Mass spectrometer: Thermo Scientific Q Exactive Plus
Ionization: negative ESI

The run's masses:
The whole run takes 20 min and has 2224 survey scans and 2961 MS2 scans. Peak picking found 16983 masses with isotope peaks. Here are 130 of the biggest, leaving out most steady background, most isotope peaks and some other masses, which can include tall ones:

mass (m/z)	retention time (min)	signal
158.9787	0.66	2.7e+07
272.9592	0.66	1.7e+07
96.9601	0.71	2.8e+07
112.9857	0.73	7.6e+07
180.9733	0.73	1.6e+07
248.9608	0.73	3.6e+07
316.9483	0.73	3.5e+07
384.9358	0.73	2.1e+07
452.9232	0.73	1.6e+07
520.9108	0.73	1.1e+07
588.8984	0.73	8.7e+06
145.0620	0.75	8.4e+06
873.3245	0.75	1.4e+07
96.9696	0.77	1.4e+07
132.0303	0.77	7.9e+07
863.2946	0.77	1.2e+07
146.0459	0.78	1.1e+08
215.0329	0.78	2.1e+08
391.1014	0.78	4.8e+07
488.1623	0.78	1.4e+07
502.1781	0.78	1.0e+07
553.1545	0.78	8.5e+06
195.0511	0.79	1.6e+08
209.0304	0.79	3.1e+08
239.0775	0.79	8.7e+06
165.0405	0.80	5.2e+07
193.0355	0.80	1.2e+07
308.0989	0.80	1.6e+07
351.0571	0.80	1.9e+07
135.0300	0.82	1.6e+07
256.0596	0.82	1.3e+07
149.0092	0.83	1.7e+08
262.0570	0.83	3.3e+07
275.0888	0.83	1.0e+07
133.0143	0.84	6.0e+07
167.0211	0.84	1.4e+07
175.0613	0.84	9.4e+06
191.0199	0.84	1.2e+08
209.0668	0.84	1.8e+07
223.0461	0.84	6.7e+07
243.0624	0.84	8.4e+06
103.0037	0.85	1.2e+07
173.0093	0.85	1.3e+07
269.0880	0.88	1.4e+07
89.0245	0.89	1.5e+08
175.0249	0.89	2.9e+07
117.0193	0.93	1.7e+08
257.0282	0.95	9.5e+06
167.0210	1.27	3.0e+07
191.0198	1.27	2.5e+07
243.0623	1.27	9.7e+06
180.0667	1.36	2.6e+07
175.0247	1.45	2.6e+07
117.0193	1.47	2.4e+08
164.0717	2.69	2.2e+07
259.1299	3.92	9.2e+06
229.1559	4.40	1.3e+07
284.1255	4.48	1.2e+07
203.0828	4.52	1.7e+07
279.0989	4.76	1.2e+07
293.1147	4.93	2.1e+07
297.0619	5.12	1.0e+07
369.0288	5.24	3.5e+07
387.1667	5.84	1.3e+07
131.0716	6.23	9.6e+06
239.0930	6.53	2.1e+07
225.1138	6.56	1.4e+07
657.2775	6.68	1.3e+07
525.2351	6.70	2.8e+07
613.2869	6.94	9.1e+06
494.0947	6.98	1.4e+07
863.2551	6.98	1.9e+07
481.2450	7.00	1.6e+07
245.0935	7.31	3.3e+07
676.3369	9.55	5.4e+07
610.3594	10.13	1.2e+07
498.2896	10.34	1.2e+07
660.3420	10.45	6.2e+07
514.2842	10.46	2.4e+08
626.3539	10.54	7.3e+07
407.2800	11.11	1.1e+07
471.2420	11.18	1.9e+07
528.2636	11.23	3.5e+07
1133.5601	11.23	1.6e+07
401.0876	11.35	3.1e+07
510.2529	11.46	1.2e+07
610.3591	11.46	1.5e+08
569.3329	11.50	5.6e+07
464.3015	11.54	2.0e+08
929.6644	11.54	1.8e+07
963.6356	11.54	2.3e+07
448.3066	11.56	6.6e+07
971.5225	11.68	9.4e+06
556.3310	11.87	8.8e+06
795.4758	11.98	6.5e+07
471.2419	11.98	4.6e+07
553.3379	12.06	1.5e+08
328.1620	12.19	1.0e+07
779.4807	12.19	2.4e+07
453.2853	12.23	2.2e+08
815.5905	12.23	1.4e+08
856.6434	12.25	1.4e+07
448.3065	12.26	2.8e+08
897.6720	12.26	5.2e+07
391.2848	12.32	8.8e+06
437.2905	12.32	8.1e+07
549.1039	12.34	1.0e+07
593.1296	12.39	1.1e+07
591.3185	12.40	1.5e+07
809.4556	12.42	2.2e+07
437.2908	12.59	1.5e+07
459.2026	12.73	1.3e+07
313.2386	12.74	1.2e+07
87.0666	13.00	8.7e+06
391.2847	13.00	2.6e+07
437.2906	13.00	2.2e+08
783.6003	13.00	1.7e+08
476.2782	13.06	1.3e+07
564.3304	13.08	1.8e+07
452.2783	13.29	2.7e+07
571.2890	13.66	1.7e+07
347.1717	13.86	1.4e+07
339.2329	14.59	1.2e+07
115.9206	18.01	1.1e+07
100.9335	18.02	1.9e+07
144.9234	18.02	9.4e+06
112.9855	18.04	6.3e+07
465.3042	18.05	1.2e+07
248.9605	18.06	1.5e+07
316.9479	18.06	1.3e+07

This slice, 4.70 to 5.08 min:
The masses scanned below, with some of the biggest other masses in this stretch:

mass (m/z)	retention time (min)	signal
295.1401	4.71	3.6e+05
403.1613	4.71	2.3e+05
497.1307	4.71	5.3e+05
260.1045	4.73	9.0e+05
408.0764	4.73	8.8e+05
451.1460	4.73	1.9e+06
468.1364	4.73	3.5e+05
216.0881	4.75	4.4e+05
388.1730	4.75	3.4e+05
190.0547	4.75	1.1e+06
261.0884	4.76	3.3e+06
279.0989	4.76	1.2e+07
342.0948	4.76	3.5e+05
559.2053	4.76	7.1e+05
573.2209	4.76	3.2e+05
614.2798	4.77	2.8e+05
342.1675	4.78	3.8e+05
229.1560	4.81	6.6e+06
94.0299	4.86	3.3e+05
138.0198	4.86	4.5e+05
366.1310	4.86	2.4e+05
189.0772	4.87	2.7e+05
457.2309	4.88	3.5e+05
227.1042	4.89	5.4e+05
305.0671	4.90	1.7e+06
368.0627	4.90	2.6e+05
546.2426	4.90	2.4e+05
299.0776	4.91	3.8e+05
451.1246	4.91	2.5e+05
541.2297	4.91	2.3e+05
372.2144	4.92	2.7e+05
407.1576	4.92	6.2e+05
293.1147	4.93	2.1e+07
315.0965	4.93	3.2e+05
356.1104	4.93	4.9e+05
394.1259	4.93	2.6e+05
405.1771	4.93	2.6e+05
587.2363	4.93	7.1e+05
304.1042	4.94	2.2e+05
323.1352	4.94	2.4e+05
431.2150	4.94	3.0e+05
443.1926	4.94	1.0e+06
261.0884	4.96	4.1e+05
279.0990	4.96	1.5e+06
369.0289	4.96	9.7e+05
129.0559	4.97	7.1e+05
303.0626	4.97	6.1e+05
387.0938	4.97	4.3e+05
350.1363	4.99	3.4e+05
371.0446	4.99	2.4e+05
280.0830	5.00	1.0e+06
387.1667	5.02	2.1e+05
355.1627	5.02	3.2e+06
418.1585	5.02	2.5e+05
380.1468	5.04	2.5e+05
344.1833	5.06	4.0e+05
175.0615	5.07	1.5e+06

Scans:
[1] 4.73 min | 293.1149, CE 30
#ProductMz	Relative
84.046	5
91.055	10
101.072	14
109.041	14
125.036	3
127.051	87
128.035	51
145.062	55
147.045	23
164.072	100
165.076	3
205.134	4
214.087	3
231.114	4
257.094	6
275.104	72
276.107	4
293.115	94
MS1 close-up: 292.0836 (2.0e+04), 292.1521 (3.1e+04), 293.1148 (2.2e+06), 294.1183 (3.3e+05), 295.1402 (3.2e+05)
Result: Composition C14H17N2O5-; not identified further. Estimated probability 1.00.
Fragment ions: 293.115: precursor; 275.104: C14H15N2O4- (H2O lost); 257.094: C14H13N2O3- (2 H2O lost); 205.134: C12H17N2O- (C2O4 lost); 164.072: C9H10NO2- (C5H7NO3 lost); 147.045: C9H7O2- (C5H10N2O3 lost); 145.062: C5H9N2O3- (C9H8O2 lost); 128.035: C5H6NO3- (C9H11NO2 lost); 127.051: C5H7N2O2- (C9H10O3 lost); 109.041: C5H5N2O- (C9H12O4 lost); 101.072: C4H9N2O- (C10H8O4 lost); 91.055: C7H7-; 84.046: C4H6NO-

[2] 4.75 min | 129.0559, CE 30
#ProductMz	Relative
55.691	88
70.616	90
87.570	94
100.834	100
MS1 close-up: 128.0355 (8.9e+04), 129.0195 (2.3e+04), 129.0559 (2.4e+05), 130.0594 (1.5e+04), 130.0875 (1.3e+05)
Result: Composition C6H9O3-; not identified further. A better scan would help confirm this. Much of the strong signal is not assigned to this ion.

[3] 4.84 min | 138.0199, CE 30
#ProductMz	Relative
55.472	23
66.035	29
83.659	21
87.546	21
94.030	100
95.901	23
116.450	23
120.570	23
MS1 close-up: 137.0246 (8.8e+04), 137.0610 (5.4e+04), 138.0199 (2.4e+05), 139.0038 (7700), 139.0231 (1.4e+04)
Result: Likely formula C6H5NO3 ([M-H]-, ion C6H4NO3-).

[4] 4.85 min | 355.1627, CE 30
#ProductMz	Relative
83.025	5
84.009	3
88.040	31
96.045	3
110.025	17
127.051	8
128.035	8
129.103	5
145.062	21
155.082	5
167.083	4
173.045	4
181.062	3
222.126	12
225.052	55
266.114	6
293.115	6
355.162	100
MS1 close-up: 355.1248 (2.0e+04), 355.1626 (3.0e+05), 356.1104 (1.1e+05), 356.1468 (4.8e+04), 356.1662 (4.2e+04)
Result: Composition C15H23N4O6-; not identified further. Estimated probability 0.94.
Fragment ions: 355.162: precursor; 293.115: C14H17N2O5- (CH6N2O lost); 266.114: C12H16N3O4- (C3H7NO2 lost); 225.052: C9H9N2O5- (C6H14N2O lost); 222.126: C11H16N3O2- (C4H7NO4 lost); 181.062: C8H9N2O3- (C7H14N2O3 lost); 173.045: C7H9O5- (C8H14N4O lost); 167.083: C8H11N2O2- (C7H12N2O4 lost); 155.082: C7H11N2O2-; 145.062: C5H9N2O3-; 129.103: C6H13N2O-; 128.035: C5H6NO3-; 127.051: C5H7N2O2-; 110.025: C5H4NO2-; 96.045: C5H6NO-; 88.040: C3H6NO2-; 84.009: C3H2NO2-; 83.025: C3H3N2O-

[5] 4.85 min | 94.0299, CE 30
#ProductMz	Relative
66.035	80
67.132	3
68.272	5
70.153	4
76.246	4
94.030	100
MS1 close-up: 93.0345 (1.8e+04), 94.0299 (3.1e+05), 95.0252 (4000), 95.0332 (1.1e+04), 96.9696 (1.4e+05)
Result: Appears at about the same time as scan 3, which has this ion among its fragments, so it may be a piece formed before the scan. Going by this scan only: Likely formula C5H5NO ([M-H]-, ion C5H4NO-). A better scan would help confirm this. Estimated probability 0.86.
Fragment ions: 94.030: precursor; 66.035: C4H4N- (CO lost)

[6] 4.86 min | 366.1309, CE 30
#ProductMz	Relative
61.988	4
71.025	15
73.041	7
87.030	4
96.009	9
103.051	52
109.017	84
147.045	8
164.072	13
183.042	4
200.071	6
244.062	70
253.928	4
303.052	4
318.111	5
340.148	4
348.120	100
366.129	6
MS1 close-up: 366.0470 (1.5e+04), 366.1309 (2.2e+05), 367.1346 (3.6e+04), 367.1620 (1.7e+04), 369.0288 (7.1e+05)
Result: Tentatively Ser-Asp-Phe, NC(CO)C(=O)NC(CC(=O)O)C(=O)NC(Cc1ccccc1)C(=O)O or a related isomer (C16H21N3O7, [M-H]-). Estimated probability 0.56.
Fragment ions: 366.129: precursor; 348.120: C16H18N3O6- (H2O lost); 244.062: C13H10NO4- (C3H10N2O3 lost); 200.071: C12H10NO2- (C4H10N2O5 lost); 164.072: C9H10NO2-; 147.045: C9H7O2-; 109.017: C5H3NO2-•; 103.051: C3H7N2O2-; 96.009: C4H2NO2-; 73.041: C2H5N2O-; 71.025: C2H3N2O-

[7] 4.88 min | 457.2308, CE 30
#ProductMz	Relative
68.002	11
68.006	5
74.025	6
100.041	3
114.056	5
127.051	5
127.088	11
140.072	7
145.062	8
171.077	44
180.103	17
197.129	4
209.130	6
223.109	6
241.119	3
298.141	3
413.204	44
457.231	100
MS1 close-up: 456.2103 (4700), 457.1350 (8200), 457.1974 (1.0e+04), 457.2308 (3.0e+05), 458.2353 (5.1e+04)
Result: Tentative formulas, best first: C20H33N4O8- 0.57. Top candidate: [M-H]- of C20H34N4O8. Assuming C20H33N4O8-: fragments: 413.204 C18H29N4O7-, 298.141 C13H20N3O5-, 241.119 C11H17N2O4-, 223.109 C11H15N2O3-, 209.130 C11H17N2O2-, 197.129 C10H17N2O2-, 180.103 C10H14NO2-, 171.077 C7H11N2O3-, 145.062 C5H9N2O3-, 140.072 C7H10NO2-, 127.088 C6H11N2O-, 127.051 C5H7N2O2-, 114.056 C5H8NO2-, 100.041 C4H6NO2-, 74.025 C2H4NO2-. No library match.

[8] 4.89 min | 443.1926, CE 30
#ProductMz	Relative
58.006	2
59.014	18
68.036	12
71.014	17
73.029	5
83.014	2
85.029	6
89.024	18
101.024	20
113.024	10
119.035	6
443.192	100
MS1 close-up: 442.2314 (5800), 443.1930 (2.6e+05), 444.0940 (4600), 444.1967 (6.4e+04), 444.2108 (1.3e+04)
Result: Likely formula C21H32O10 ([M-H]-, ion C21H31O10-). Estimated probability 0.97.
Candidates for C21H32O10 [M-H]-, with the chance of each: 0.16 dihydrophaseic acid 4-O-glucoside, CC(C=CC1(O)C2(C)COC1(C)CC(OC1OC(CO)C(O)C(O)C1O)C2)=CC(=O)O; 0.84 not listed
Fragment ions: 443.192: precursor; 119.035: C4H7O4-; 113.024: C5H5O3-; 101.024: C4H5O3-; 89.024: C3H5O3-; 85.029: C4H5O2-; 83.014: C4H3O2-; 73.029: C3H5O2-; 71.014: C3H3O2-; 59.014: C2H3O2-

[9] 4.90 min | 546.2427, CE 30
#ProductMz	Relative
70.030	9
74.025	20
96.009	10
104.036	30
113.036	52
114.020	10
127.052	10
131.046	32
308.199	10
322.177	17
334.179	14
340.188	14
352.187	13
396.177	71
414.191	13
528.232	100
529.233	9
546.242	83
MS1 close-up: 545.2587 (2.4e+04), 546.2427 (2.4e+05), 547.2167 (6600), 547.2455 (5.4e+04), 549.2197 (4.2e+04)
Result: Precursor loses H2O to 528.232. Tentative formulas, best first: C22H36N5O11- 0.60. Top candidate: [M-H]- of C22H37N5O11. Assuming C22H36N5O11-: assigned ions: 528.232 C22H34N5O10-, 396.177 C18H26N3O7-, 352.187 C17H26N3O5-, 340.188 C16H26N3O5-, 322.177 C16H24N3O4-, 131.046 C4H7N2O3-, 127.052 C5H7N2O2-, 114.020 C4H4NO3-, 113.036 C4H5N2O2-, 104.036 C3H6NO3-, 96.009 C4H2NO2-, 74.025 C2H4NO2-, 70.030 C3H4NO-. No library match.

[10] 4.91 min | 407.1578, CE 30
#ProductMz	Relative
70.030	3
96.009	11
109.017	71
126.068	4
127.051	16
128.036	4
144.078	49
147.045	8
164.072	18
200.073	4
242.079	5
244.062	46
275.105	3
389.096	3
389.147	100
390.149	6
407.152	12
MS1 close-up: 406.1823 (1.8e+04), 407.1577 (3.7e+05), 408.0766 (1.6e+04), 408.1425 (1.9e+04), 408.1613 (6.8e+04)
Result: Tentatively Gln-Asp-Phe, NC(=O)CCC(N)C(=O)NC(CC(=O)O)C(=O)NC(Cc1ccccc1)C(=O)O or a related isomer (C18H24N4O7, [M-H]-). Estimated probability 0.52.
Candidates for C18H24N4O7 [M-H]-, with the chance of each: 0.38 Gln-Asp-Phe, NC(=O)CCC(N)C(=O)NC(CC(=O)O)C(=O)NC(Cc1ccccc1)C(=O)O; 0.62 not listed
Fragment ions: 407.152: precursor; 389.147: C18H21N4O6- (H2O lost); 244.062: C13H10NO4- (C5H13N3O3 lost); 242.079: C9H12N3O5- (C9H11NO2 lost); 164.072: C9H10NO2-; 147.045: C9H7O2-; 144.078: C5H10N3O2-; 128.036: C5H6NO3-; 127.051: C5H7N2O2-; 126.068: C5H8N3O-; 109.017: C5H3NO2-•; 96.009: C4H2NO2-

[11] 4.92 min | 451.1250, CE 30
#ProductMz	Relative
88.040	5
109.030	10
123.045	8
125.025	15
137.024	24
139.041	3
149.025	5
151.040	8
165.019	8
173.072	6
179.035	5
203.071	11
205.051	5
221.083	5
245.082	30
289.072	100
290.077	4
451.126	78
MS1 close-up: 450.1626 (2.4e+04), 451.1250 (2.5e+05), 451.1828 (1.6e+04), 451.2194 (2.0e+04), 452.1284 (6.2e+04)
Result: Tentatively Catechin 7-O-glucopyranoside, OCC1OC(Oc2cc(O)c3c(c2)OC(c2ccc(O)c(O)c2)C(O)C3)C(O)C(O)C1O or a related isomer (C21H24O11, [M-H]-). Estimated probability 0.53. Likely class: Flavonoids.
Candidates for C21H24O11 [M-H]-, with the chance of each: 0.37 Catechin 7-O-glucopyranoside, OCC1OC(Oc2cc(O)c3c(c2)OC(c2ccc(O)c(O)c2)C(O)C3)C(O)C(O)C1O; 0.13 Catechin-5-O-glucoside, OCC1OC(Oc2cc(O)cc3c2CC(O)C(c2ccc(O)c(O)c2)O3)C(O)C(O)C1O; 0.05 Catechin 4'-O-glucopyranoside, OCC1OC(Oc2ccc(C3Oc4cc(O)cc(O)c4CC3O)cc2O)C(O)C(O)C1O; 0.04 Catechin 3'-glucoside, OCC1OC(Oc2cc(C3Oc4cc(O)cc(O)c4CC3O)ccc2O)C(O)C(O)C1O; 0.03 OCC1OC(CO)(OC2Cc3c(O)cc(O)cc3OC2c2ccc(O)c(O)c2)C(O)C1O; 0.38 not listed
Fragment ions: 451.126: precursor; 289.072: C15H13O6- (C6H10O5 lost); 245.082: C14H13O4-; 221.083: C12H13O4-; 205.051: C11H9O4-; 203.071: C12H11O3-; 179.035: C9H7O4-; 165.019: C8H5O4-; 151.040: C8H7O3-; 149.025: C8H5O3-; 137.024: C7H5O3-; 125.025: C6H5O3-; 123.045: C7H7O2-; 109.030: C6H5O2-

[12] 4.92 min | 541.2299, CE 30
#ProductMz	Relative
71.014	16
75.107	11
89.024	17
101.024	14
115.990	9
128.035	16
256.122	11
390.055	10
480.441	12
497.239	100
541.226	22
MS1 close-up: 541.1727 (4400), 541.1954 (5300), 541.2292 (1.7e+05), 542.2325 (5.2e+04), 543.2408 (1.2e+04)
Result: Ion formula probably C26H37O12-. Estimated probability 0.55.
Fragment ions: 541.226: precursor; 497.239: C25H37O10- (CO2 lost); 101.024: C4H5O3-; 89.024: C3H5O3-; 71.014: C3H3O2-

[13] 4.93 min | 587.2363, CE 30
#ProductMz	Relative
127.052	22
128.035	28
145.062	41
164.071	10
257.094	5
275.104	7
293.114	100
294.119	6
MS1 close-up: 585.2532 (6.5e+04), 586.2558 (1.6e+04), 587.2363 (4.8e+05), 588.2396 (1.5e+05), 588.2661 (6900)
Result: Appears at about the same time as scan 1, and together they fit one molecule, C14H18N2O5, as [M-H]- there and [2M-H]- here. So this ion is probably C28H35N4O10-.
Fragment ions: 293.114: C14H17N2O5-; 275.104: C14H15N2O4-; 257.094: C14H13N2O3-; 164.071: C9H10NO2-; 145.062: C5H9N2O3-; 128.035: C5H6NO3-; 127.052: C5H7N2O2-

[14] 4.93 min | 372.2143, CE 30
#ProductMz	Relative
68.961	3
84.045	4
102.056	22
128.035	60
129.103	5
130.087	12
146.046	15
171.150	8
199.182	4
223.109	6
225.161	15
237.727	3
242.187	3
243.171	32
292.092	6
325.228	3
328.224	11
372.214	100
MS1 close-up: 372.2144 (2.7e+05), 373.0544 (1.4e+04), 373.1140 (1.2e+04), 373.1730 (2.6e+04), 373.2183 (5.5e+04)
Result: Composition C17H30N3O6-; not identified further. Estimated probability 1.00.
Fragment ions: 372.214: precursor; 328.224: C16H30N3O4- (CO2 lost); 243.171: C12H23N2O3- (C5H7NO3 lost); 242.187: C12H24N3O2- (C5H6O4 lost); 225.161: C12H21N2O2- (C5H9NO4 lost); 223.109: C11H15N2O3- (C6H15NO3 lost); 199.182: C11H23N2O- (C6H7NO5 lost); 171.150: C9H19N2O-; 146.046: C5H8NO4-; 130.087: C6H12NO2-; 129.103: C6H13N2O-; 128.035: C5H6NO3-; 102.056: C4H8NO2-; 84.045: C4H6NO-

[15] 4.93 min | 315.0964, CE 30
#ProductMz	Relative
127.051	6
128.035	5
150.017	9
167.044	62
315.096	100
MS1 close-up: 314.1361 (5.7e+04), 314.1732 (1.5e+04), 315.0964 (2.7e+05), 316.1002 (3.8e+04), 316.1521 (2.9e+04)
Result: This mass peaks at the same time as that of scan 1, and together they fit one molecule, C14H18N2O5, as [M-H]- there and [M+Na-2H]- here. That would make the ion C14H16N2NaO5-.
Fragment ions: 315.096: precursor; 167.044: C5H8N2NaO3- (C9H8O2 lost); 150.017: C5H5NNaO3- (C9H11NO2 lost); 128.035: C5H6NO3- (C9H10NNaO2 lost); 127.051: C5H7N2O2- (C9H9NaO3 lost)

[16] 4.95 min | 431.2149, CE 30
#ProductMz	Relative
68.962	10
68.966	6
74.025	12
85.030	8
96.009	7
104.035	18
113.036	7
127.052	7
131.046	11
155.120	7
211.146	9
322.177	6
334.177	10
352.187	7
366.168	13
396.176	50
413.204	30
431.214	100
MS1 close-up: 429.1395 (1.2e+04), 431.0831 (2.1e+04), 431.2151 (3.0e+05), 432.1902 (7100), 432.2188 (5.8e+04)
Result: Likely formula C18H32N4O8 ([M-H]-, ion C18H31N4O8-). Estimated probability 0.98.
Candidates for C18H32N4O8 [M-H]-, with the chance of each: 0.15 Asp-Leu-Val-Ser, CC(C)CC(NC(=O)C(N)CC(=O)O)C(=O)NC(C(=O)NC(CO)C(=O)O)C(C)C; 0.04 CCC(C)C(NC(=O)C(NC(=O)C(N)CC(=O)O)C(C)C)C(=O)NC(CO)C(=O)O (in silico); 0.03 CC(C)CC(NC(=O)C(NC(=O)C(N)CC(=O)O)C(C)C)C(=O)NC(CO)C(=O)O (in silico); 0.78 not listed
Fragment ions: 431.214: precursor; 413.204: C18H29N4O7- (H2O lost); 396.176: C18H26N3O7- (H2O + NH3 lost); 366.168: C17H24N3O6-; 352.187: C17H26N3O5- (CH5NO3 lost); 334.177: C17H24N3O4-; 322.177: C16H24N3O4- (C2H7NO4 lost); 211.146: C11H19N2O2-; 155.120: C8H15N2O-; 131.046: C4H7N2O3-; 127.052: C5H7N2O2-; 113.036: C4H5N2O2-; 104.035: C3H6NO3-; 96.009: C4H2NO2-; 85.030: C4H5O2-; 74.025: C2H4NO2-

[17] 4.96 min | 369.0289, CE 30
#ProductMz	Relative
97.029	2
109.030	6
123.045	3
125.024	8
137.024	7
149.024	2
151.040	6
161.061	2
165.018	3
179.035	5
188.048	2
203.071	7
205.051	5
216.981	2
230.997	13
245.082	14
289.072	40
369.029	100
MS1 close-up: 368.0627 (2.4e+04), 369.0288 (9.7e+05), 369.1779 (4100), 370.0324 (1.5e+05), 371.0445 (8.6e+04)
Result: Tentatively Catechin 3'-sulfate, O=S(=O)(O)Oc1cc(C2Oc3cc(O)cc(O)c3CC2O)ccc1O or a related isomer (C15H14O9S, [M-H]-). Estimated probability 0.52.
Fragment ions: 369.029: precursor; 289.072: C15H13O6- (SO3 lost); 245.082: C14H13O4- (CO5S lost); 230.997: C8H7O6S- (C7H6O3 lost); 216.981: C7H5O6S- (C8H8O3 lost); 205.051: C11H9O4- (C4H4O5S lost); 203.071: C12H11O3- (C3H2O6S lost); 179.035: C9H7O4- (C6H6O5S lost); 165.018: C8H5O4-; 161.061: C10H9O2-; 151.040: C8H7O3-; 149.024: C8H5O3-; 137.024: C7H5O3-; 125.024: C6H5O3-; 123.045: C7H7O2-; 109.030: C6H5O2-; 97.029: C5H5O2-

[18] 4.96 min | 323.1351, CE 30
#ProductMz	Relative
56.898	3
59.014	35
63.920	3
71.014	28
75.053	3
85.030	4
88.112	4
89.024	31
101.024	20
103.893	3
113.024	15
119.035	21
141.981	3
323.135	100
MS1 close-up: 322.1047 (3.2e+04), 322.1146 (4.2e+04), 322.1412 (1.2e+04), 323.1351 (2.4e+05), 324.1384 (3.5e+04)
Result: Composition C13H23O9-; not identified further. Estimated probability 1.00.
Fragment ions: 323.135: precursor; 119.035: C4H7O4-; 113.024: C5H5O3-; 101.024: C4H5O3-; 89.024: C3H5O3-; 85.030: C4H5O2-; 71.014: C3H3O2-; 59.014: C2H3O2-

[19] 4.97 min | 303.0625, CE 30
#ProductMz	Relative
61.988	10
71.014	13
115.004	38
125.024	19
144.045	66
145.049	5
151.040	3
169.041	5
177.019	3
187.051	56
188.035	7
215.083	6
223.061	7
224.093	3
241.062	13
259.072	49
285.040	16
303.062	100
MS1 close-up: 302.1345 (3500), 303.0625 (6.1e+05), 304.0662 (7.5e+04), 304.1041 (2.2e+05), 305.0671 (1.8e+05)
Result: Composition C14H11N2O6-; not identified further. Estimated probability 1.00.
Fragment ions: 303.062: precursor; 259.072: C13H11N2O4- (CO2 lost); 241.062: C13H9N2O3- (CH2O3 lost); 215.083: C12H11N2O2- (C2O4 lost); 188.035: C10H6NO3- (C4H5NO3 lost); 187.051: C10H7N2O2- (C4H4O4 lost); 177.019: C9H5O4- (C5H6N2O2 lost); 151.040: C8H7O3- (C6H4N2O3 lost); 144.045: C9H6NO- (C5H5NO5 lost); 125.024: C6H5O3- (C8H6N2O3 lost); 115.004: C4H3O4- (C10H8N2O2 lost); 71.014: C3H3O2-

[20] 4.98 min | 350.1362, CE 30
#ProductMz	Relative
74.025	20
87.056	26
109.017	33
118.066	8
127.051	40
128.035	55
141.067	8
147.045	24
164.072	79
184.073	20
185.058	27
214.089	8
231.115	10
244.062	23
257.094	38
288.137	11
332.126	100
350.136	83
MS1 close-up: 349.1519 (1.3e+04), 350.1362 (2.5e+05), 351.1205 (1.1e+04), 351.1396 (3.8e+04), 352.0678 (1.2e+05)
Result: Tentatively Gly-Glu-Phe, NCC(=O)NC(CCC(=O)O)C(=O)NC(Cc1ccccc1)C(=O)O or a related isomer (C16H21N3O6, [M-H]-). Estimated probability 0.66.
Fragment ions: 350.136: precursor; 332.126: C16H18N3O5- (H2O lost); 244.062: C13H10NO4- (C3H10N2O2 lost); 231.115: C13H15N2O2- (C3H5NO4 lost); 185.058: C7H9N2O4- (C9H11NO2 lost); 184.073: C7H10N3O3- (C9H10O3 lost); 164.072: C9H10NO2- (C7H10N2O4 lost); 147.045: C9H7O2-; 141.067: C6H9N2O2-; 128.035: C5H6NO3-; 127.051: C5H7N2O2-; 118.066: C8H8N-; 109.017: C5H3NO2-•; 87.056: C3H7N2O-; 74.025: C2H4NO2-

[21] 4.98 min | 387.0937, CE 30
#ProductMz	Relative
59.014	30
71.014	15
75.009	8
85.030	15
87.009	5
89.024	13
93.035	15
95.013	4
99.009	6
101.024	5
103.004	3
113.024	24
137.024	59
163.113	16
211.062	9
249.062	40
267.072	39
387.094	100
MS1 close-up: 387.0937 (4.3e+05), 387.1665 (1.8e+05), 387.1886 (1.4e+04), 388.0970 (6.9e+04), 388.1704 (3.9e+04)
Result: Composition C16H19O11-; not identified further. Estimated probability 1.00.
Fragment ions: 387.094: precursor; 267.072: C9H15O9- (C7H4O2 lost); 249.062: C9H13O8- (C7H6O3 lost); 211.062: C10H11O5- (C6H8O6 lost); 163.113: C11H15O-; 137.024: C7H5O3-; 113.024: C5H5O3-; 103.004: C3H3O4-; 101.024: C4H5O3-; 99.009: C4H3O3-; 95.013: C5H3O2-; 93.035: C6H5O-; 89.024: C3H5O3-; 87.009: C3H3O3-; 85.030: C4H5O2-; 75.009: C2H3O3-; 71.014: C3H3O2-; 59.014: C2H3O2-

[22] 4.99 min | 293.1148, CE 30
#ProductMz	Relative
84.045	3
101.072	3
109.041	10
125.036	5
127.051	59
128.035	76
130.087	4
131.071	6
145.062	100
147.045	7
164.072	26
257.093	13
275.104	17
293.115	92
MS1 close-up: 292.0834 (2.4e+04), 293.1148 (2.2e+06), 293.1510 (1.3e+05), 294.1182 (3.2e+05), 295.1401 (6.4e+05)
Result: Comes out with scan 15, and together they fit one molecule, C14H18N2O5, as [M+Na-2H]- there and [M-H]- here. So this ion is probably C14H17N2O5-.
Fragment ions: 293.115: precursor; 275.104: C14H15N2O4- (H2O lost); 257.093: C14H13N2O3- (2 H2O lost); 164.072: C9H10NO2- (C5H7NO3 lost); 147.045: C9H7O2- (C5H10N2O3 lost); 145.062: C5H9N2O3- (C9H8O2 lost); 131.071: C6H11O3- (C8H6N2O2 lost); 128.035: C5H6NO3- (C9H11NO2 lost); 127.051: C5H7N2O2- (C9H10O3 lost); 125.036: C5H5N2O2- (C9H12O3 lost); 109.041: C5H5N2O- (C9H12O4 lost)

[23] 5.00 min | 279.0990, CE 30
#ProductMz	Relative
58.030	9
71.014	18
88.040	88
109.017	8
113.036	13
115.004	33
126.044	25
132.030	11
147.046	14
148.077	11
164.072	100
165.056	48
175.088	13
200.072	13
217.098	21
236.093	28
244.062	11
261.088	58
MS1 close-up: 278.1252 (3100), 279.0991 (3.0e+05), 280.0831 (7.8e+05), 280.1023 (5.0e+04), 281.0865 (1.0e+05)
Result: Tentative: Asp-Phe (C13H16N2O5, [M-H]-), NC(CC(=O)O)C(=O)NC(Cc1ccccc1)C(=O)O, or a close isomer.
Fragment ions: 261.088: C13H13N2O4- (H2O lost); 244.062: C13H10NO4- (H2O + NH3 lost); 217.098: C12H13N2O2- (CH2O3 lost); 200.072: C12H10NO2- (CH5NO3 lost); 175.088: C10H11N2O- (C3H4O4 lost); 164.072: C9H10NO2- (C4H5NO3 lost); 148.077: C9H10NO- (C4H5NO4 lost); 147.046: C9H7O2- (C4H8N2O3 lost); 126.044: C5H6N2O2-•; 113.036: C4H5N2O2- (C9H10O3 lost)

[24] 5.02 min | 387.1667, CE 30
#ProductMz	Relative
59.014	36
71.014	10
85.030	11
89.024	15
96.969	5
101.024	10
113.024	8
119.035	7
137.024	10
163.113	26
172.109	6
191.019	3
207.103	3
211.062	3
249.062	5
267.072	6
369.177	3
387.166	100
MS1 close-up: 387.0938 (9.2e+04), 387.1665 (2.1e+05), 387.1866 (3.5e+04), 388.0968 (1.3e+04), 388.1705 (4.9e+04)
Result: Likely formula C18H28O9 ([M-H]-, ion C18H27O9-). Estimated probability 0.94. Likely class: Fatty Acyls.
Fragment ions: 387.166: precursor; 267.072: C9H15O9- (C9H12 lost); 249.062: C9H13O8- (C9H14O lost); 207.103: C12H15O3- (C6H12O6 lost); 191.019: C6H7O7- (C12H20O2 lost); 163.113: C11H15O-; 137.024: C7H5O3-; 119.035: C4H7O4-; 113.024: C5H5O3-; 101.024: C4H5O3-; 89.024: C3H5O3-; 85.030: C4H5O2-; 71.014: C3H3O2-; 59.014: C2H3O2-

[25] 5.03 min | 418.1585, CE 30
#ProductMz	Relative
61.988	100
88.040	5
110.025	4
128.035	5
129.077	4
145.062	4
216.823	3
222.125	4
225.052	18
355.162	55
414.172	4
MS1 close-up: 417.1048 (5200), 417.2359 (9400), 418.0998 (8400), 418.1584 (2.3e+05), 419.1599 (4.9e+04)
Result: Low-mass fragments fit 128.035 C5H6NO3-. No formula scored well. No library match.

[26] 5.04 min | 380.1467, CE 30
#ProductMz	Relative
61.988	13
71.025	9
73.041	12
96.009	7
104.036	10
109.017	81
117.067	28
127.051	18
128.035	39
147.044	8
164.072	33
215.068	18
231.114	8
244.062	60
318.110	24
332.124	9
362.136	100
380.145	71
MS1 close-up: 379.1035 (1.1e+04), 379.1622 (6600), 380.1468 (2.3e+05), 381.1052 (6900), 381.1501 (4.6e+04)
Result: Ion formula probably C17H22N3O7-. Estimated probability 0.80.
Fragment ions: 380.145: precursor; 362.136: C17H20N3O6- (H2O lost); 332.124: C16H18N3O5- (CH4O2 lost); 318.110: C15H16N3O5- (C2H6O2 lost); 244.062: C13H10NO4- (C4H12N2O3 lost); 231.114: C13H15N2O2- (C4H7NO5 lost); 215.068: C8H11N2O5- (C9H11NO2 lost); 164.072: C9H10NO2-; 147.044: C9H7O2-; 128.035: C5H6NO3-; 127.051: C5H7N2O2-; 117.067: C4H9N2O2-; 109.017: C5H3NO2-•; 104.036: C3H6NO3-; 96.009: C4H2NO2-; 73.041: C2H5N2O-; 71.025: C2H3N2O-

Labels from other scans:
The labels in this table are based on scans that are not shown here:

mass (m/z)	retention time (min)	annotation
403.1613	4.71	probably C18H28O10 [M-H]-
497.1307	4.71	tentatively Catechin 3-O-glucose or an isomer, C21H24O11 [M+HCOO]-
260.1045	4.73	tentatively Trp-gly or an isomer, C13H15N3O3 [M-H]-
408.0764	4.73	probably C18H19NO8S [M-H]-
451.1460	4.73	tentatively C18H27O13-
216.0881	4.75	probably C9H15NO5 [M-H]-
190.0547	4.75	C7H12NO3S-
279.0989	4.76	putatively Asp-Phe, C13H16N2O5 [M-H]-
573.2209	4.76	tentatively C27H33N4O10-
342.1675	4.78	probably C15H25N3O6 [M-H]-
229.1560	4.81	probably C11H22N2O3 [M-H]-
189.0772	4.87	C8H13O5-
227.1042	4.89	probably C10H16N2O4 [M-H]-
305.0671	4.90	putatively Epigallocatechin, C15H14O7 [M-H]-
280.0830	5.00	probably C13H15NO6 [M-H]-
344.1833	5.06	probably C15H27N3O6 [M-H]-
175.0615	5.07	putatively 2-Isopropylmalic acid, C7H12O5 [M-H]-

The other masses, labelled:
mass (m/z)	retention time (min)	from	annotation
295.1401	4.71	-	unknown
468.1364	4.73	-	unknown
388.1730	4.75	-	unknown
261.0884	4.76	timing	probably [M-H-H2O]- of the molecule that gives 279.0989 (putatively Asp-Phe)
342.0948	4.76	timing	probably [M+NO3]- of the molecule that gives 279.0989 (putatively Asp-Phe)
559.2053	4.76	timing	probably [2M-H]- of the molecule that gives 279.0989 (putatively Asp-Phe)
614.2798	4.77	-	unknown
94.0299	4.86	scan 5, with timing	C5H4NO-, probably an in-source fragment of the molecule that gives 138.0198 (C6H5NO3)
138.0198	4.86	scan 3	probably C6H5NO3 [M-H]-
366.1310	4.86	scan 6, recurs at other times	tentatively Ser-Asp-Phe or an isomer, C16H21N3O7 [M-H]- (perhaps background, or a peak's tail)
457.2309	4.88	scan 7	unknown
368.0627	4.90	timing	probably [M+NO3]- of the molecule that gives 305.0671 (putatively Epigallocatechin)
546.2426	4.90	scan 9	unknown
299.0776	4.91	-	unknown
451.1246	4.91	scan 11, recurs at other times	tentatively Catechin 7-O-glucopyranoside or an isomer, C21H24O11 [M-H]- (perhaps background, or a peak's tail)
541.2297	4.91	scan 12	tentatively C26H37O12-
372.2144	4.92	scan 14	C17H30N3O6-
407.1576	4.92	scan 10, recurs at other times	tentatively Gln-Asp-Phe or an isomer, C18H24N4O7 [M-H]- (perhaps background, or a peak's tail)
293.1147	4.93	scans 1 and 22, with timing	probably [M-H]- of the molecule that gives 315.0965 (C14H18N2O5)
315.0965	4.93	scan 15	probably C14H18N2O5 [M+Na-2H]-
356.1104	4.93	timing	probably [M+NO3]- of the molecule that gives 315.0965 (C14H18N2O5)
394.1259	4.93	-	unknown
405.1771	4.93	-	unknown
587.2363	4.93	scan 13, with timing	probably [2M-H]- of the molecule that gives 315.0965 (C14H18N2O5)
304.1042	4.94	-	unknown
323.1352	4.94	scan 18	C13H23O9-
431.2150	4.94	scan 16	probably C18H32N4O8 [M-H]-
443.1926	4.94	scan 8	probably C21H32O10 [M-H]-
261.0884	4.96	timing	probably [M-H-H2O]- of the molecule that gives 279.0990 (tentatively Asp-Phe or an isomer)
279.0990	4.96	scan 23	tentatively Asp-Phe or an isomer, C13H16N2O5 [M-H]-
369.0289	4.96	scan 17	tentatively Catechin 3'-sulfate or an isomer, C15H14O9S [M-H]-
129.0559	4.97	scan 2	probably C6H9O3- (the spectrum may be mixed)
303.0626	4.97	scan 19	C14H11N2O6-
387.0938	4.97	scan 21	C16H19O11-
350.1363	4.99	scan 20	tentatively Gly-Glu-Phe or an isomer, C16H21N3O6 [M-H]-
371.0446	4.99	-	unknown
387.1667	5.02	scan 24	probably C18H28O9 [M-H]-
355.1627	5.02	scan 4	C15H23N4O6-
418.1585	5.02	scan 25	unknown
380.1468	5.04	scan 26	tentatively C17H22N3O7-

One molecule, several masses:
- At 4.76 min, 4 masses probably come from one molecule, putatively Asp-Phe (C13H16N2O5): 279.0989 [M-H]-, 342.0948 [M+NO3]-, 261.0884 [M-H-H2O]- and 559.2053 [2M-H]-.
- At 4.86 min, 2 masses probably come from one molecule, C6H5NO3: 138.0198 [M-H]- and 94.0299 fragment.
- At 4.90 min, 2 masses probably come from one molecule, putatively Epigallocatechin (C15H14O7): 305.0671 [M-H]- and 368.0627 [M+NO3]-.
- At 4.93 min, 4 masses probably come from one molecule, C14H18N2O5: 315.0965 [M+Na-2H]-, 293.1147 [M-H]-, 356.1104 [M+NO3]- and 587.2363 [2M-H]-.
- At 4.96 min, 2 masses probably come from one molecule, tentatively Asp-Phe or an isomer (C13H16N2O5): 279.0990 [M-H]- and 261.0884 [M-H-H2O]-.